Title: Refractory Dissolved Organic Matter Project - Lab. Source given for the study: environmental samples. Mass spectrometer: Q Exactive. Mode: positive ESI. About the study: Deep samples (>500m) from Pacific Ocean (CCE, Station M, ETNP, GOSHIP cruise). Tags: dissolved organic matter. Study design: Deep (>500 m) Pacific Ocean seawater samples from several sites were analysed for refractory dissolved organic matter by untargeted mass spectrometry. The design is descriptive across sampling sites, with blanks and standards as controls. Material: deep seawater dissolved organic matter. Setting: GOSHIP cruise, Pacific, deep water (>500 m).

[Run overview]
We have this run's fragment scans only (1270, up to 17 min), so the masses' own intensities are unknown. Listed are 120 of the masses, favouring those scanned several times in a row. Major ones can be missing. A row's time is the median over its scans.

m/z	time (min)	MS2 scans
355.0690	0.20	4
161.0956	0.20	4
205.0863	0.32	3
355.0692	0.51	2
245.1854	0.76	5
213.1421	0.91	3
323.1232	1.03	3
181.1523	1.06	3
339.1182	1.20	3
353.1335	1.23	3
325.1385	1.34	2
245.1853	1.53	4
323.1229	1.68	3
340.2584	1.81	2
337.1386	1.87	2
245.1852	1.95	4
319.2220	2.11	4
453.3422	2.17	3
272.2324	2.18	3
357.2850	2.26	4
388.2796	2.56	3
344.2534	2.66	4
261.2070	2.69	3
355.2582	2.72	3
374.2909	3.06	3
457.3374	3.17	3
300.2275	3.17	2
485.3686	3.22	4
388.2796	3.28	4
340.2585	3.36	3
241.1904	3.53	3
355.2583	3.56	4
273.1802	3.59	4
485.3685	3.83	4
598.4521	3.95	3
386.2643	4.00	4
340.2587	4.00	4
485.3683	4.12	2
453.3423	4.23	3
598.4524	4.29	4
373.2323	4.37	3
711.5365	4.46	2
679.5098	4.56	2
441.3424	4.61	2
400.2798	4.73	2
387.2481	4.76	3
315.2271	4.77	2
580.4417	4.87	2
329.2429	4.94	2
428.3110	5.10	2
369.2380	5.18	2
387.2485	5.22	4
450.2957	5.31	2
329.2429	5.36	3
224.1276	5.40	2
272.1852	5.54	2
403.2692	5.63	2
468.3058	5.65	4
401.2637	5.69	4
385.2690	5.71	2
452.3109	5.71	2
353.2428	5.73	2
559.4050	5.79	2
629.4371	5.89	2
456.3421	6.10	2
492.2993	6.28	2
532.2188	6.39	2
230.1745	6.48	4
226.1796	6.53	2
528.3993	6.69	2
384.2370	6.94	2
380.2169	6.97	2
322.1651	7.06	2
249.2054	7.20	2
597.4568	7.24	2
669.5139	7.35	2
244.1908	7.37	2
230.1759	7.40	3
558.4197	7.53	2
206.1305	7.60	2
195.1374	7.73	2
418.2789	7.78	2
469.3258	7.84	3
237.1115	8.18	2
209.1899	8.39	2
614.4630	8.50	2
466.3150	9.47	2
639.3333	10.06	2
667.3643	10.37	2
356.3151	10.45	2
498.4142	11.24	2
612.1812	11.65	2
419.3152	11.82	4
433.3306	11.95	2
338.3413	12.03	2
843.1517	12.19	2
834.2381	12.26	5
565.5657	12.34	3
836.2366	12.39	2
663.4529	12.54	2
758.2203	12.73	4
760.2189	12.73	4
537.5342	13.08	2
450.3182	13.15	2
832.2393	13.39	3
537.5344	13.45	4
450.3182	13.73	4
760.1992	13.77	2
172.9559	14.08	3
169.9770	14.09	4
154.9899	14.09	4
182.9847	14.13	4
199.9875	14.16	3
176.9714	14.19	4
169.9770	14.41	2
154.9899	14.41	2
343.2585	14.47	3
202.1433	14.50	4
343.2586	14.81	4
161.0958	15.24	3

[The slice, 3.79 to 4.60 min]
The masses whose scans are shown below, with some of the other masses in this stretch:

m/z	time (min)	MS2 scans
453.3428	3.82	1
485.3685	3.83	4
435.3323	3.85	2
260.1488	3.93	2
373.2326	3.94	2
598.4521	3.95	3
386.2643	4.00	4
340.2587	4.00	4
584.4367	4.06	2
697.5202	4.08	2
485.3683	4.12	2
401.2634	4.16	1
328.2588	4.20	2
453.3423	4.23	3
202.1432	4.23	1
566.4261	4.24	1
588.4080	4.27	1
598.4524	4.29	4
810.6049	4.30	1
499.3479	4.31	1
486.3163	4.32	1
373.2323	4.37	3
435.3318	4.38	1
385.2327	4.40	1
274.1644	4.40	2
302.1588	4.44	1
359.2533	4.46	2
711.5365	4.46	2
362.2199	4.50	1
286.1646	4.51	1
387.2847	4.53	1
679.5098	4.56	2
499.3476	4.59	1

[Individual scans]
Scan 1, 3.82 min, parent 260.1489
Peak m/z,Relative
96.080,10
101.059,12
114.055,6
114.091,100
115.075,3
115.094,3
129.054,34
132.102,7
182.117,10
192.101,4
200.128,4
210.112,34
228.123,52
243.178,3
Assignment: Likely formula C12H21NO5 ([M+H]+, ion C12H22NO5+). Confidence 0.98.
Fragment ions:
  96.080 C6H10N+
  101.059 C5H9O2+
  114.055 C5H8NO2+
  114.091 C6H12NO+
  129.054 C6H9O3+
  132.102 C6H14NO2+
  182.117 C10H16NO2+
  210.112 C11H16NO3+
  228.123 C11H18NO4+

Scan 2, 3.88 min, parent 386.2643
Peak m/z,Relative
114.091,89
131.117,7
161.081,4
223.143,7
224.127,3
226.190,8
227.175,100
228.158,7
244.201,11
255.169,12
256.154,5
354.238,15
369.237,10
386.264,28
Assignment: Likely formula C19H35N3O5 ([M+H]+, ion C19H36N3O5+). Confidence 0.99.
Fragment ions:
  114.091 C6H12NO+
  131.117 C6H15N2O+
  223.143 C12H19N2O2+
  226.190 C12H24N3O+
  227.175 C12H23N2O2+
  228.158 C12H22NO3+
  244.201 C12H26N3O2+
  255.169 C13H23N2O3+
  256.154 C13H22NO4+
  354.238 C18H32N3O4+
  369.237 C19H33N2O5+
  386.264 precursor

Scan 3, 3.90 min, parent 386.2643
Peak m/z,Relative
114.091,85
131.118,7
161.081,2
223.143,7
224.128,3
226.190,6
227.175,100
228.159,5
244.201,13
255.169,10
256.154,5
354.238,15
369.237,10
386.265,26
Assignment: Likely formula C19H35N3O5 ([M+H]+, ion C19H36N3O5+). Confidence 0.99.
Fragment ions:
  114.091 C6H12NO+
  131.118 C6H15N2O+
  223.143 C12H19N2O2+
  226.190 C12H24N3O+
  227.175 C12H23N2O2+
  228.159 C12H22NO3+
  244.201 C12H26N3O2+
  255.169 C13H23N2O3+
  256.154 C13H22NO4+
  354.238 C18H32N3O4+
  369.237 C19H33N2O5+
  386.265 precursor

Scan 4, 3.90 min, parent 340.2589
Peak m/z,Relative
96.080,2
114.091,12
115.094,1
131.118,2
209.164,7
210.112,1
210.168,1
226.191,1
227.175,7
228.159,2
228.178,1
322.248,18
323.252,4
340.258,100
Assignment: Ion formula C18H34N3O3+; adduct and structure open. Confidence 0.99. Class: Lactams.
Fragment ions:
  96.080 C6H10N+
  114.091 C6H12NO+
  131.118 C6H15N2O+
  209.164 C12H21N2O+
  210.112 C11H16NO3+
  226.191 C12H24N3O+
  227.175 C12H23N2O2+
  228.159 C12H22NO3+
  322.248 C18H32N3O2+
  340.258 precursor

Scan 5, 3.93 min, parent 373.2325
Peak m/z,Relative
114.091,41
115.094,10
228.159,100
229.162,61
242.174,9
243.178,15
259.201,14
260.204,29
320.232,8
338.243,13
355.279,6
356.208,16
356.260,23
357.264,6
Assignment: Likely formula C18H32N2O6 ([M+H]+, ion C18H33N2O6+).

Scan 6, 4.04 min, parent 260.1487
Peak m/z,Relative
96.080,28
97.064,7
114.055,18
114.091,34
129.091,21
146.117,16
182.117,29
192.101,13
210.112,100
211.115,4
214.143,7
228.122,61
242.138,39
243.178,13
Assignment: Likely formula C12H21NO5 ([M+H]+, ion C12H22NO5+). Confidence 0.98.
Candidates for C12H21NO5 [M+H]+, with the chance of each:
  COC(=O)CCCCCNC(=O)CCCC(=O)O (in silico): 15%
  6-(5-carboxypentylamino)-6-oxohexanoic acid, O=C(O)CCCCCNC(=O)CCCCC(=O)O: 5%
  none of these: 80%
Fragment ions:
  96.080 C6H10N+
  97.064 C6H9O+
  114.055 C5H8NO2+
  114.091 C6H12NO+
  129.091 C7H13O2+
  146.117 C7H16NO2+
  182.117 C10H16NO2+
  192.101 C11H14NO2+
  210.112 C11H16NO3+
  214.143 C11H20NO3+
  228.122 C11H18NO4+
  242.138 C12H20NO4+

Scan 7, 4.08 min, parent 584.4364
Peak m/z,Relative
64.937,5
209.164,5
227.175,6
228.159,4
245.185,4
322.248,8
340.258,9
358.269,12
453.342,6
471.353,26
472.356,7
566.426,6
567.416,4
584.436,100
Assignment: [M+H]+ of C30H57N5O6, probably NCCCCCC(=O)NCCCCCC(=O)NCCCCCC(=O)NCCCCCC(=O)NCCCCCC(=O)O. Confidence 0.74.
Candidates for C30H57N5O6 [M+H]+, with the chance of each:
  NCCCCCC(=O)NCCCCCC(=O)NCCCCCC(=O)NCCCCCC(=O)NCCCCCC(=O)O: 74%
  none of these: 26%
Fragment ions:
  209.164 C12H21N2O+
  227.175 C12H23N2O2+ from *C(=O)CCCCCNC(=O)CCCCCN
  228.159 C12H22NO3+ from *CCCCCC(=O)NCCCCCC(=O)O
  245.185 C12H25N2O3+ from *NCCCCCC(=O)NCCCCCC(=O)O
  322.248 C18H32N3O2+
  340.258 C18H34N3O3+ from *C(=O)CCCCCNC(=O)CCCCCNC(=O)CCCCCN
  358.269 C18H36N3O4+ from *NCCCCCC(=O)NCCCCCC(=O)NCCCCCC(=O)O
  453.342 C24H45N4O4+ from *C(=O)CCCCCNC(=O)CCCCCNC(=O)CCCCCNC(=O)CCCCCN
  471.353 C24H47N4O5+ from *NCCCCCC(=O)NCCCCCC(=O)NCCCCCC(=O)NCCCCCC(=O)O
  566.426 C30H56N5O5+
  584.436 precursor

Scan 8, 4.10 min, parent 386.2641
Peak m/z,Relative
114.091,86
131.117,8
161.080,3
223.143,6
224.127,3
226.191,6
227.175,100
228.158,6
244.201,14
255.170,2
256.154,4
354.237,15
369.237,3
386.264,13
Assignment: Likely formula C19H35N3O5 ([M+H]+, ion C19H36N3O5+). Confidence 0.99.
Fragment ions:
  114.091 C6H12NO+
  131.117 C6H15N2O+
  223.143 C12H19N2O2+
  226.191 C12H24N3O+
  227.175 C12H23N2O2+
  228.158 C12H22NO3+
  244.201 C12H26N3O2+
  354.237 C18H32N3O4+
  386.264 precursor

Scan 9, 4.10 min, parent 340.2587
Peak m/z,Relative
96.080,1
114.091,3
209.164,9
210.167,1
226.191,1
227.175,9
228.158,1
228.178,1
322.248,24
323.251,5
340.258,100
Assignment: Ion formula C18H34N3O3+; adduct and structure open. Confidence 1.00.
Fragment ions:
  96.080 C6H10N+
  114.091 C6H12NO+
  209.164 C12H21N2O+
  227.175 C12H23N2O2+
  228.158 C12H22NO3+
  322.248 C18H32N3O2+
  340.258 precursor

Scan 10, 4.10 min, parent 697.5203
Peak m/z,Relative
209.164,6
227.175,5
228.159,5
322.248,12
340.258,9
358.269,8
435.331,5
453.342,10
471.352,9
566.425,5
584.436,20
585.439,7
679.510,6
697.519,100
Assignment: [M+H]+ of C36H68N6O7, probably NCCCCCC(=O)NCCCCCC(=O)NCCCCCC(=O)NCCCCCC(=O)NCCCCCC(=O)NCCCCCC(=O)O. Confidence 0.77.
Candidates for C36H68N6O7 [M+H]+, with the chance of each:
  NCCCCCC(=O)NCCCCCC(=O)NCCCCCC(=O)NCCCCCC(=O)NCCCCCC(=O)NCCCCCC(=O)O: 77%
  none of these: 23%
Fragment ions:
  209.164 C12H21N2O+
  227.175 C12H23N2O2+ from *C(=O)CCCCCNC(=O)CCCCCN
  228.159 C12H22NO3+ from *CCCCCC(=O)NCCCCCC(=O)O
  322.248 C18H32N3O2+
  340.258 C18H34N3O3+ from *C(=O)CCCCCNC(=O)CCCCCNC(=O)CCCCCN
  358.269 C18H36N3O4+ from *NCCCCCC(=O)NCCCCCC(=O)NCCCCCC(=O)O
  453.342 C24H45N4O4+ from *C(=O)CCCCCNC(=O)CCCCCNC(=O)CCCCCNC(=O)CCCCCN
  471.352 C24H47N4O5+ from *NCCCCCC(=O)NCCCCCC(=O)NCCCCCC(=O)NCCCCCC(=O)O
  566.425 C30H56N5O5+
  584.436 C30H58N5O6+
  679.510 C36H67N6O6+
  697.519 precursor

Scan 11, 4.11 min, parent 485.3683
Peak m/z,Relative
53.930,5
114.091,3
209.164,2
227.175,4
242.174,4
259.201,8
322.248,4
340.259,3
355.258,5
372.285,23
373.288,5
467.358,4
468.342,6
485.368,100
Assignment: Likely formula C25H48N4O5 ([M+H]+, ion C25H49N4O5+). Confidence 0.99.
Candidates for C25H48N4O5 [M+H]+, with the chance of each:
  COC(=O)CCCCCNC(=O)CCCCCNC(=O)CCCCCNC(=O)CCCCCN (in silico): 21%
  none of these: 79%
Fragment ions:
  114.091 C6H12NO+
  209.164 C12H21N2O+
  227.175 C12H23N2O2+
  242.174 C13H24NO3+
  259.201 C13H27N2O3+
  322.248 C18H32N3O2+
  340.259 C18H34N3O3+
  355.258 C19H35N2O4+
  372.285 C19H38N3O4+
  467.358 C25H47N4O4+
  468.342 C25H46N3O5+
  485.368 precursor

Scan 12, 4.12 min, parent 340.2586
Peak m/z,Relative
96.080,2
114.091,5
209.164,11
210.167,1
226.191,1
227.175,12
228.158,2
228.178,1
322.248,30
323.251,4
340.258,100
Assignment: Ion formula C18H34N3O3+; adduct and structure open. Confidence 1.00.
Fragment ions:
  96.080 C6H10N+
  114.091 C6H12NO+
  209.164 C12H21N2O+
  226.191 C12H24N3O+
  227.175 C12H23N2O2+
  228.158 C12H22NO3+
  322.248 C18H32N3O2+
  340.258 precursor

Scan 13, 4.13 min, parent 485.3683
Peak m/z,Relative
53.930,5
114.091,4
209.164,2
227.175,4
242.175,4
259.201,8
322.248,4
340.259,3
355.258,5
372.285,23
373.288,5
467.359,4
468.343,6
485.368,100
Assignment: Ion formula C25H49N4O5+; adduct and structure open. Confidence 0.99.
Fragment ions:
  114.091 C6H12NO+
  209.164 C12H21N2O+
  227.175 C12H23N2O2+
  242.175 C13H24NO3+
  259.201 C13H27N2O3+
  322.248 C18H32N3O2+
  340.259 C18H34N3O3+
  355.258 C19H35N2O4+
  372.285 C19H38N3O4+
  467.359 C25H47N4O4+
  468.343 C25H46N3O5+
  485.368 precursor

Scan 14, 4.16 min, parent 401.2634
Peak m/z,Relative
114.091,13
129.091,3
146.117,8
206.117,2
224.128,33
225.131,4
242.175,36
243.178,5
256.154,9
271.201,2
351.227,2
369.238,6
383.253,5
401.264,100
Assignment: Likely formula C20H36N2O6 ([M+H]+, ion C20H37N2O6+). Confidence 0.92.
Candidates for C20H36N2O6 [M+H]+, with the chance of each:
  COC(=O)CCCCCNC(=O)CCCCCNC(=O)CCCCC(=O)OC (in silico): 14%
  none of these: 86%
Fragment ions:
  114.091 C6H12NO+
  129.091 C7H13O2+
  146.117 C7H16NO2+
  206.117 C12H16NO2+
  224.128 C12H18NO3+
  242.175 C13H24NO3+
  256.154 C13H22NO4+
  271.201 C14H27N2O3+
  351.227 C19H31N2O4+
  369.238 C19H33N2O5+
  383.253 C20H35N2O5+
  401.264 precursor

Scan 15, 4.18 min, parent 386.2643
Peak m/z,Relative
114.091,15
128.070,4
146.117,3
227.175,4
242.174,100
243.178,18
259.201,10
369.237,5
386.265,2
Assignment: Likely formula C19H35N3O5 ([M+H]+, ion C19H36N3O5+). Confidence 0.80. Class: Fatty Acyls.
Candidates for C19H35N3O5 [M+H]+, with the chance of each:
  COC(=O)CCCCCNC(=O)CCCCCNC(=O)CCCCC(N)=O (in silico): 11%
  none of these: 89%
Fragment ions:
  114.091 C6H12NO+
  128.070 C6H10NO2+
  242.174 C13H24NO3+
  259.201 C13H27N2O3+
  369.237 C19H33N2O5+
  386.265 precursor

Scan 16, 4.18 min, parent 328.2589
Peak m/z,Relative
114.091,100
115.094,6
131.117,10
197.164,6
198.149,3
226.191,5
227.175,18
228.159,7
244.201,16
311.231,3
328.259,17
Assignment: Likely formula C17H33N3O3 ([M+H]+, ion C17H34N3O3+). Confidence 0.93.
Candidates for C17H33N3O3 [M+H]+, with the chance of each:
  CCCCC(=O)NCCCCCC(=O)NCCCCCC(N)=O (in silico): 15%
  none of these: 85%
Fragment ions:
  114.091 C6H12NO+
  131.117 C6H15N2O+
  197.164 C11H21N2O+
  226.191 C12H24N3O+
  227.175 C12H23N2O2+
  228.159 C12H22NO3+
  244.201 C12H26N3O2+
  328.259 precursor

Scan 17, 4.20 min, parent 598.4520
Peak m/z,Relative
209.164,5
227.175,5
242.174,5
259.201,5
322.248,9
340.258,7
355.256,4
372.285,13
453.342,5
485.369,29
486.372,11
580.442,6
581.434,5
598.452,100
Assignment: Likely formula C31H59N5O6 ([M+H]+, ion C31H60N5O6+). Confidence 0.85.
Candidates for C31H59N5O6 [M+H]+, with the chance of each:
  COC(=O)CCCCCNC(=O)CCCCCNC(=O)CCCCCNC(=O)CCCCCNC(=O)CCCCCN (in silico): 14%
  none of these: 86%
Fragment ions:
  209.164 C12H21N2O+
  227.175 C12H23N2O2+
  242.174 C13H24NO3+
  259.201 C13H27N2O3+
  322.248 C18H32N3O2+
  340.258 C18H34N3O3+
  355.256 C17H33N5O3+•
  372.285 C19H38N3O4+
  453.342 C24H45N4O4+
  485.369 C25H49N4O5+
  580.442 C31H58N5O5+
  598.452 precursor

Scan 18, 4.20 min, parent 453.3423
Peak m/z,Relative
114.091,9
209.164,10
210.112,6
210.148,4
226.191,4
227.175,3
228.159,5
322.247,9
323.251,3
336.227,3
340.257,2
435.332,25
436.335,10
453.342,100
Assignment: Ion formula C24H45N4O4+; adduct and structure open. Confidence 0.98.
Fragment ions:
  114.091 C6H12NO+
  209.164 C12H21N2O+
  210.112 C11H16NO3+
  210.148 C12H20NO2+
  226.191 C12H24N3O+
  227.175 C12H23N2O2+
  228.159 C12H22NO3+
  322.247 C18H32N3O2+
  336.227 C18H30N3O3+
  340.257 C18H34N3O3+
  435.332 C24H43N4O3+
  453.342 precursor

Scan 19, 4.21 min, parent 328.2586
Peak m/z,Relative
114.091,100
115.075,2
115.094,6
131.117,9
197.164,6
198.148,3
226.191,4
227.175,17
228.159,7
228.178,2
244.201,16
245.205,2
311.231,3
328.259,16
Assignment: Likely formula C17H33N3O3 ([M+H]+, ion C17H34N3O3+). Confidence 0.93. Class: Fatty Acyls.
Candidates for C17H33N3O3 [M+H]+, with the chance of each:
  CCCCC(=O)NCCCCCC(=O)NCCCCCC(N)=O (in silico): 15%
  none of these: 85%
Fragment ions:
  114.091 C6H12NO+
  131.117 C6H15N2O+
  197.164 C11H21N2O+
  226.191 C12H24N3O+
  227.175 C12H23N2O2+
  228.159 C12H22NO3+
  244.201 C12H26N3O2+
  328.259 precursor

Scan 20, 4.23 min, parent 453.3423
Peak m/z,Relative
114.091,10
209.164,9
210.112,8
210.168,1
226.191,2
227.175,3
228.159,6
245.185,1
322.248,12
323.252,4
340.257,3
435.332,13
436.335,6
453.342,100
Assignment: Ion formula C24H45N4O4+; adduct and structure open. Confidence 0.98.
Fragment ions:
  114.091 C6H12NO+
  209.164 C12H21N2O+
  210.112 C11H16NO3+
  226.191 C12H24N3O+
  227.175 C12H23N2O2+
  228.159 C12H22NO3+
  245.185 C12H25N2O3+
  322.248 C18H32N3O2+
  340.257 C18H34N3O3+
  435.332 C24H43N4O3+
  453.342 precursor

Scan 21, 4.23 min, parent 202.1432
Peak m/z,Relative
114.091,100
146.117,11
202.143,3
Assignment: Likely formula C10H19NO3 ([M+H]+, ion C10H20NO3+). Confidence 0.87.
Fragment ions:
  114.091 C6H12NO+
  146.117 C7H16NO2+
  202.143 precursor

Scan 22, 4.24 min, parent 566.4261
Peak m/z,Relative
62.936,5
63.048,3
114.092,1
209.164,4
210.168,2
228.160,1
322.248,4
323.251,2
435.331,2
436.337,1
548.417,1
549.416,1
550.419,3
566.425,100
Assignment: Best ion formula, uncertain: C30H56N5O5+. A better scan would help confirm this.

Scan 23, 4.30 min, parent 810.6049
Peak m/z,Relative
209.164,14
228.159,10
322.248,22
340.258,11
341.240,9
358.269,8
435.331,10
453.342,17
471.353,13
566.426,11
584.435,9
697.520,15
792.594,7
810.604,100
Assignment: Likely formula C42H79N7O8 ([M+H]+, ion C42H80N7O8+). Confidence 0.76.
Candidates for C42H79N7O8 [M+H]+, with the chance of each:
  NCCCCCC(=O)NCCCCCC(=O)NCCCCCC(=O)NCCCCCC(=O)NCCCCCC(=O)NCCCCCC(=O)NCCCCCC(=O)O (in silico): 17%
  none of these: 83%
Fragment ions:
  209.164 C12H21N2O+
  228.159 C12H22NO3+
  322.248 C18H32N3O2+
  340.258 C18H34N3O3+
  341.240 C16H31N5O3+•
  471.353 C24H47N4O5+
  566.426 C30H56N5O5+
  584.435 C30H58N5O6+
  697.520 C36H69N6O7+
  792.594 C42H78N7O7+
  810.604 precursor

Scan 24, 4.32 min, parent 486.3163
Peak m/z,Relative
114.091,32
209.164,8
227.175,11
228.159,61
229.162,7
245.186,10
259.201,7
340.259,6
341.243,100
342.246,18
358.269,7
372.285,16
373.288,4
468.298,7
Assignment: [M+H]+ of C24H43N3O7; best candidate, uncertain: O=C(O)CCCCCNC(=O)CCCCCNC(=O)CCCCCNC(=O)CCCCC(=O)O. Confidence 0.69.
Candidates for C24H43N3O7 [M+H]+, with the chance of each:
  O=C(O)CCCCCNC(=O)CCCCCNC(=O)CCCCCNC(=O)CCCCC(=O)O: 69%
  none of these: 31%
Fragment ions:
  114.091 C6H12NO+
  209.164 C12H21N2O+
  227.175 C12H23N2O2+
  228.159 C12H22NO3+
  245.186 C12H25N2O3+
  259.201 C13H27N2O3+
  340.259 C18H34N3O3+
  341.243 C18H33N2O4+
  358.269 C18H36N3O4+
  372.285 C19H38N3O4+

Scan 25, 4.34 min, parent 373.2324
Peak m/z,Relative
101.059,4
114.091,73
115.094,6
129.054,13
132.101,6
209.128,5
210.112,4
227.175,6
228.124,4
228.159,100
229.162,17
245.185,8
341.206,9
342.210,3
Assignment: Likely formula C18H32N2O6 ([M+H]+, ion C18H33N2O6+). Confidence 0.96.
Candidates for C18H32N2O6 [M+H]+, with the chance of each:
  O=C(O)CCCCCNC(=O)CCCCCNC(=O)CCCCC(=O)O (in silico): 16%
  O=C(O)CCCCCNC(=O)CCCCC(=O)NCCCCCC(=O)O: 5%
  none of these: 79%
Fragment ions:
  114.091 C6H12NO+
  129.054 C6H9O3+
  132.101 C6H14NO2+
  209.128 C11H17N2O2+
  227.175 C12H23N2O2+
  228.159 C12H22NO3+
  245.185 C12H25N2O3+
  341.206 C17H29N2O5+

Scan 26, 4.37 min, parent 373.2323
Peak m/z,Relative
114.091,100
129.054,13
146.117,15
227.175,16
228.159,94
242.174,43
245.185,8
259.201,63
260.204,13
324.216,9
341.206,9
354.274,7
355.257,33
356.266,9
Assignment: Likely formula C18H32N2O6 ([M+H]+, ion C18H33N2O6+). Confidence 0.95.
Fragment ions:
  114.091 C6H12NO+
  129.054 C6H9O3+
  146.117 C7H16NO2+
  227.175 C12H23N2O2+
  228.159 C12H22NO3+
  242.174 C13H24NO3+
  245.185 C12H25N2O3+
  259.201 C13H27N2O3+
  341.206 C17H29N2O5+

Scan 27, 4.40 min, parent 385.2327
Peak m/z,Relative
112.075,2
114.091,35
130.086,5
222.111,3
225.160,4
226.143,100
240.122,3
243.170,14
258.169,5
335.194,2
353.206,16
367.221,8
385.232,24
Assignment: Best ion formula, uncertain: C19H33N2O6+. Confidence 0.67.
Fragment ions:
  114.091 C6H12NO+
  130.086 C6H12NO2+
  225.160 C12H21N2O2+
  226.143 C12H20NO3+
  243.170 C12H23N2O3+
  258.169 C13H24NO4+
  353.206 C18H29N2O5+
  367.221 C19H31N2O5+
  385.232 precursor

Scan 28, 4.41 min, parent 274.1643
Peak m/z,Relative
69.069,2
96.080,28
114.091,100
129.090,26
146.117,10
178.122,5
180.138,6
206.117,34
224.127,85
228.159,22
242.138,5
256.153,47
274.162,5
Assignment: Tentatively 6-[(6-methoxy-6-oxohexyl)amino]-6-oxohexanoic acid, COC(=O)CCCCCNC(=O)CCCCC(=O)O or a related isomer (C13H23NO5, [M+H]+). Confidence 0.51.
Candidates for C13H23NO5 [M+H]+, with the chance of each:
  6-[(6-methoxy-6-oxohexyl)amino]-6-oxohexanoic acid, COC(=O)CCCCCNC(=O)CCCCC(=O)O: 17%
  O=C(O)CCCCCNC(=O)CCCCCC(=O)O (in silico): 4%
  none of these: 79%
Fragment ions:
  96.080 C6H10N+
  114.091 C6H12NO+
  129.090 C7H13O2+
  146.117 C7H16NO2+
  178.122 C11H16NO+
  180.138 C11H18NO+
  206.117 C12H16NO2+
  224.127 C12H18NO3+
  228.159 C12H22NO3+
  242.138 C12H20NO4+
  256.153 C13H22NO4+
  274.162 precursor

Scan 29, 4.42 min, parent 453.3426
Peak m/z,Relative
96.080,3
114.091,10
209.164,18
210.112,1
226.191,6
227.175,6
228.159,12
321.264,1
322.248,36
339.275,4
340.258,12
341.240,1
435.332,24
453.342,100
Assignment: Ion formula C24H45N4O4+; adduct and structure open. Confidence 0.98.
Fragment ions:
  96.080 C6H10N+
  114.091 C6H12NO+
  209.164 C12H21N2O+
  226.191 C12H24N3O+
  227.175 C12H23N2O2+
  228.159 C12H22NO3+
  322.248 C18H32N3O2+
  339.275 C18H35N4O2+
  340.258 C18H34N3O3+
  435.332 C24H43N4O3+
  453.342 precursor

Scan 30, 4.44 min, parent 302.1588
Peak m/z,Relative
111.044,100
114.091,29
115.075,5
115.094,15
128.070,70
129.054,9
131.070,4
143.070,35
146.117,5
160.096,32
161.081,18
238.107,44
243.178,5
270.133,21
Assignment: Likely formula C14H23NO6 ([M+H]+, ion C14H24NO6+). Confidence 0.93.
Fragment ions:
  111.044 C6H7O2+
  114.091 C6H12NO+
  115.075 C6H11O2+
  128.070 C6H10NO2+
  129.054 C6H9O3+
  131.070 C6H11O3+
  143.070 C7H11O3+
  146.117 C7H16NO2+
  160.096 C7H14NO3+
  161.081 C7H13O4+
  238.107 C12H16NO4+
  270.133 C13H20NO5+

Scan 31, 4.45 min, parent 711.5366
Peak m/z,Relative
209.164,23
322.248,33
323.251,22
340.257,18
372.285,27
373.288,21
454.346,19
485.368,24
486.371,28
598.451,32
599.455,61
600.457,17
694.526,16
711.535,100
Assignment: Formula: undetermined. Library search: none.

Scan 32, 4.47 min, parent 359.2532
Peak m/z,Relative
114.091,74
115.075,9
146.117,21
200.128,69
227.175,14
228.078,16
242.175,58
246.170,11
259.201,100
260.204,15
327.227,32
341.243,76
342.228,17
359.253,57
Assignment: Likely formula C18H34N2O5 ([M+H]+, ion C18H35N2O5+). Confidence 0.91.
Fragment ions:
  114.091 C6H12NO+
  115.075 C6H11O2+
  146.117 C7H16NO2+
  200.128 C10H18NO3+
  227.175 C12H23N2O2+
  242.175 C13H24NO3+
  246.170 C12H24NO4+
  259.201 C13H27N2O3+
  327.227 C17H31N2O4+
  341.243 C18H33N2O4+
  359.253 precursor

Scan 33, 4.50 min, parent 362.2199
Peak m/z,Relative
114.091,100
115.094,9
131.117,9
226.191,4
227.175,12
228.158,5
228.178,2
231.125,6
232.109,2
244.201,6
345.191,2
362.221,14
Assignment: Low-mass fragments fit 131.117 C6H15N2O+, 114.091 C6H12NO+. Formula candidates: C16H33N3O4P+ 0.31; C17H33ClN3O3+ 0.15. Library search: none.

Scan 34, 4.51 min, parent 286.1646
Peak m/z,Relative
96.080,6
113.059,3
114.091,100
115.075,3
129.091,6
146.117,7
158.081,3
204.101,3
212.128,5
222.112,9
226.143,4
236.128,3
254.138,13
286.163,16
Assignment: Likely formula C14H23NO5 ([M+H]+, ion C14H24NO5+). Confidence 0.70.
Fragment ions:
  96.080 C6H10N+
  114.091 C6H12NO+
  129.091 C7H13O2+
  146.117 C7H16NO2+
  212.128 C11H18NO3+
  222.112 C12H16NO3+
  254.138 C13H20NO4+
  286.163 precursor

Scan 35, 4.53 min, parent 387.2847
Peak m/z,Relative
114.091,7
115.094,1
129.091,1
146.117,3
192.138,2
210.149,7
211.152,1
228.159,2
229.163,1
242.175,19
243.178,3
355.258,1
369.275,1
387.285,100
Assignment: Likely formula C20H38N2O5 ([M+H]+, ion C20H39N2O5+). Confidence 0.75. Class: Fatty Acyls.
Candidates for C20H38N2O5 [M+H]+, with the chance of each:
  COC(=O)CCCCCNCCCCCC(=O)NCCCCCC(=O)OC (in silico): 24%
  none of these: 76%
Fragment ions:
  114.091 C6H12NO+
  129.091 C7H13O2+
  146.117 C7H16NO2+
  192.138 C12H18NO+
  210.149 C12H20NO2+
  228.159 C12H22NO3+
  242.175 C13H24NO3+
  369.275 C20H37N2O4+
  387.285 precursor

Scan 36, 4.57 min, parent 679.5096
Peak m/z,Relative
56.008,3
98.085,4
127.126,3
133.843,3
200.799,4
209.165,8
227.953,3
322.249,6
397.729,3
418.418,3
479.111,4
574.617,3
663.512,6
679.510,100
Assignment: Best ion formula, uncertain: C36H67N6O6+. A better scan would help confirm this.

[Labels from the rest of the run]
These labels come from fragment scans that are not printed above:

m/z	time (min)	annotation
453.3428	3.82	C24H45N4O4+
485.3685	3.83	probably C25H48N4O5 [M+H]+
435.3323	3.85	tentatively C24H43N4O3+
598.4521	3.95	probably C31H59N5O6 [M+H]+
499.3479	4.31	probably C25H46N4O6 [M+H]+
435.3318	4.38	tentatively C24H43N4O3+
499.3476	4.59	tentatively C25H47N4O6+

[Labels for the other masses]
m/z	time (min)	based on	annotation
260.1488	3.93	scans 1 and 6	probably C12H21NO5 [M+H]+
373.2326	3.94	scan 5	probably C18H32N2O6 [M+H]+
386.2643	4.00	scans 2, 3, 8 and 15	probably C19H35N3O5 [M+H]+
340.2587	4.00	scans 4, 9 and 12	C18H34N3O3+
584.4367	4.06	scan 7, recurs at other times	likely NCCCCCC(=O)NCCCCCC(=O)NCCCCCC(=O)NCCCCCC(=O)NCCCCCC(=O)O, C30H57N5O6 [M+H]+, usually a lab contaminant (perhaps background, or a peak's tail)
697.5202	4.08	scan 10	likely NCCCCCC(=O)NCCCCCC(=O)NCCCCCC(=O)NCCCCCC(=O)NCCCCCC(=O)NCCCCCC(=O)O, C36H68N6O7 [M+H]+, usually a lab contaminant
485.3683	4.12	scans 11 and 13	probably C25H48N4O5 [M+H]+
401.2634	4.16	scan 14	probably C20H36N2O6 [M+H]+
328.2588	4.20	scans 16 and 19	probably C17H33N3O3 [M+H]+
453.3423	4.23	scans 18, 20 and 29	C24H45N4O4+
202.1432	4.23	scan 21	probably C10H19NO3 [M+H]+
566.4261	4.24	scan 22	tentatively C30H56N5O5+
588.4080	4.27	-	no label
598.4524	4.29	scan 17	probably C31H59N5O6 [M+H]+
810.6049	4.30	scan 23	probably C42H79N7O8 [M+H]+
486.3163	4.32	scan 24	tentatively O=C(O)CCCCCNC(=O)CCCCCNC(=O)CCCCCNC(=O)CCCCC(=O)O, C24H43N3O7 [M+H]+, usually a lab contaminant
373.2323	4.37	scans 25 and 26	probably C18H32N2O6 [M+H]+
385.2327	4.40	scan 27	tentatively C19H33N2O6+
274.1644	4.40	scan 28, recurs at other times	tentatively 6-[(6-methoxy-6-oxohexyl)amino]-6-oxohexanoic acid or an isomer, C13H23NO5 [M+H]+, usually a lab contaminant (perhaps background, or a peak's tail)
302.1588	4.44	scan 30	probably C14H23NO6 [M+H]+
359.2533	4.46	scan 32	probably C18H34N2O5 [M+H]+
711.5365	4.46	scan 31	no label
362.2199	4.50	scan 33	no label
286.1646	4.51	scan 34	probably C14H23NO5 [M+H]+
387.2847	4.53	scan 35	probably C20H38N2O5 [M+H]+
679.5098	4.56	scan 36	tentatively C36H67N6O6+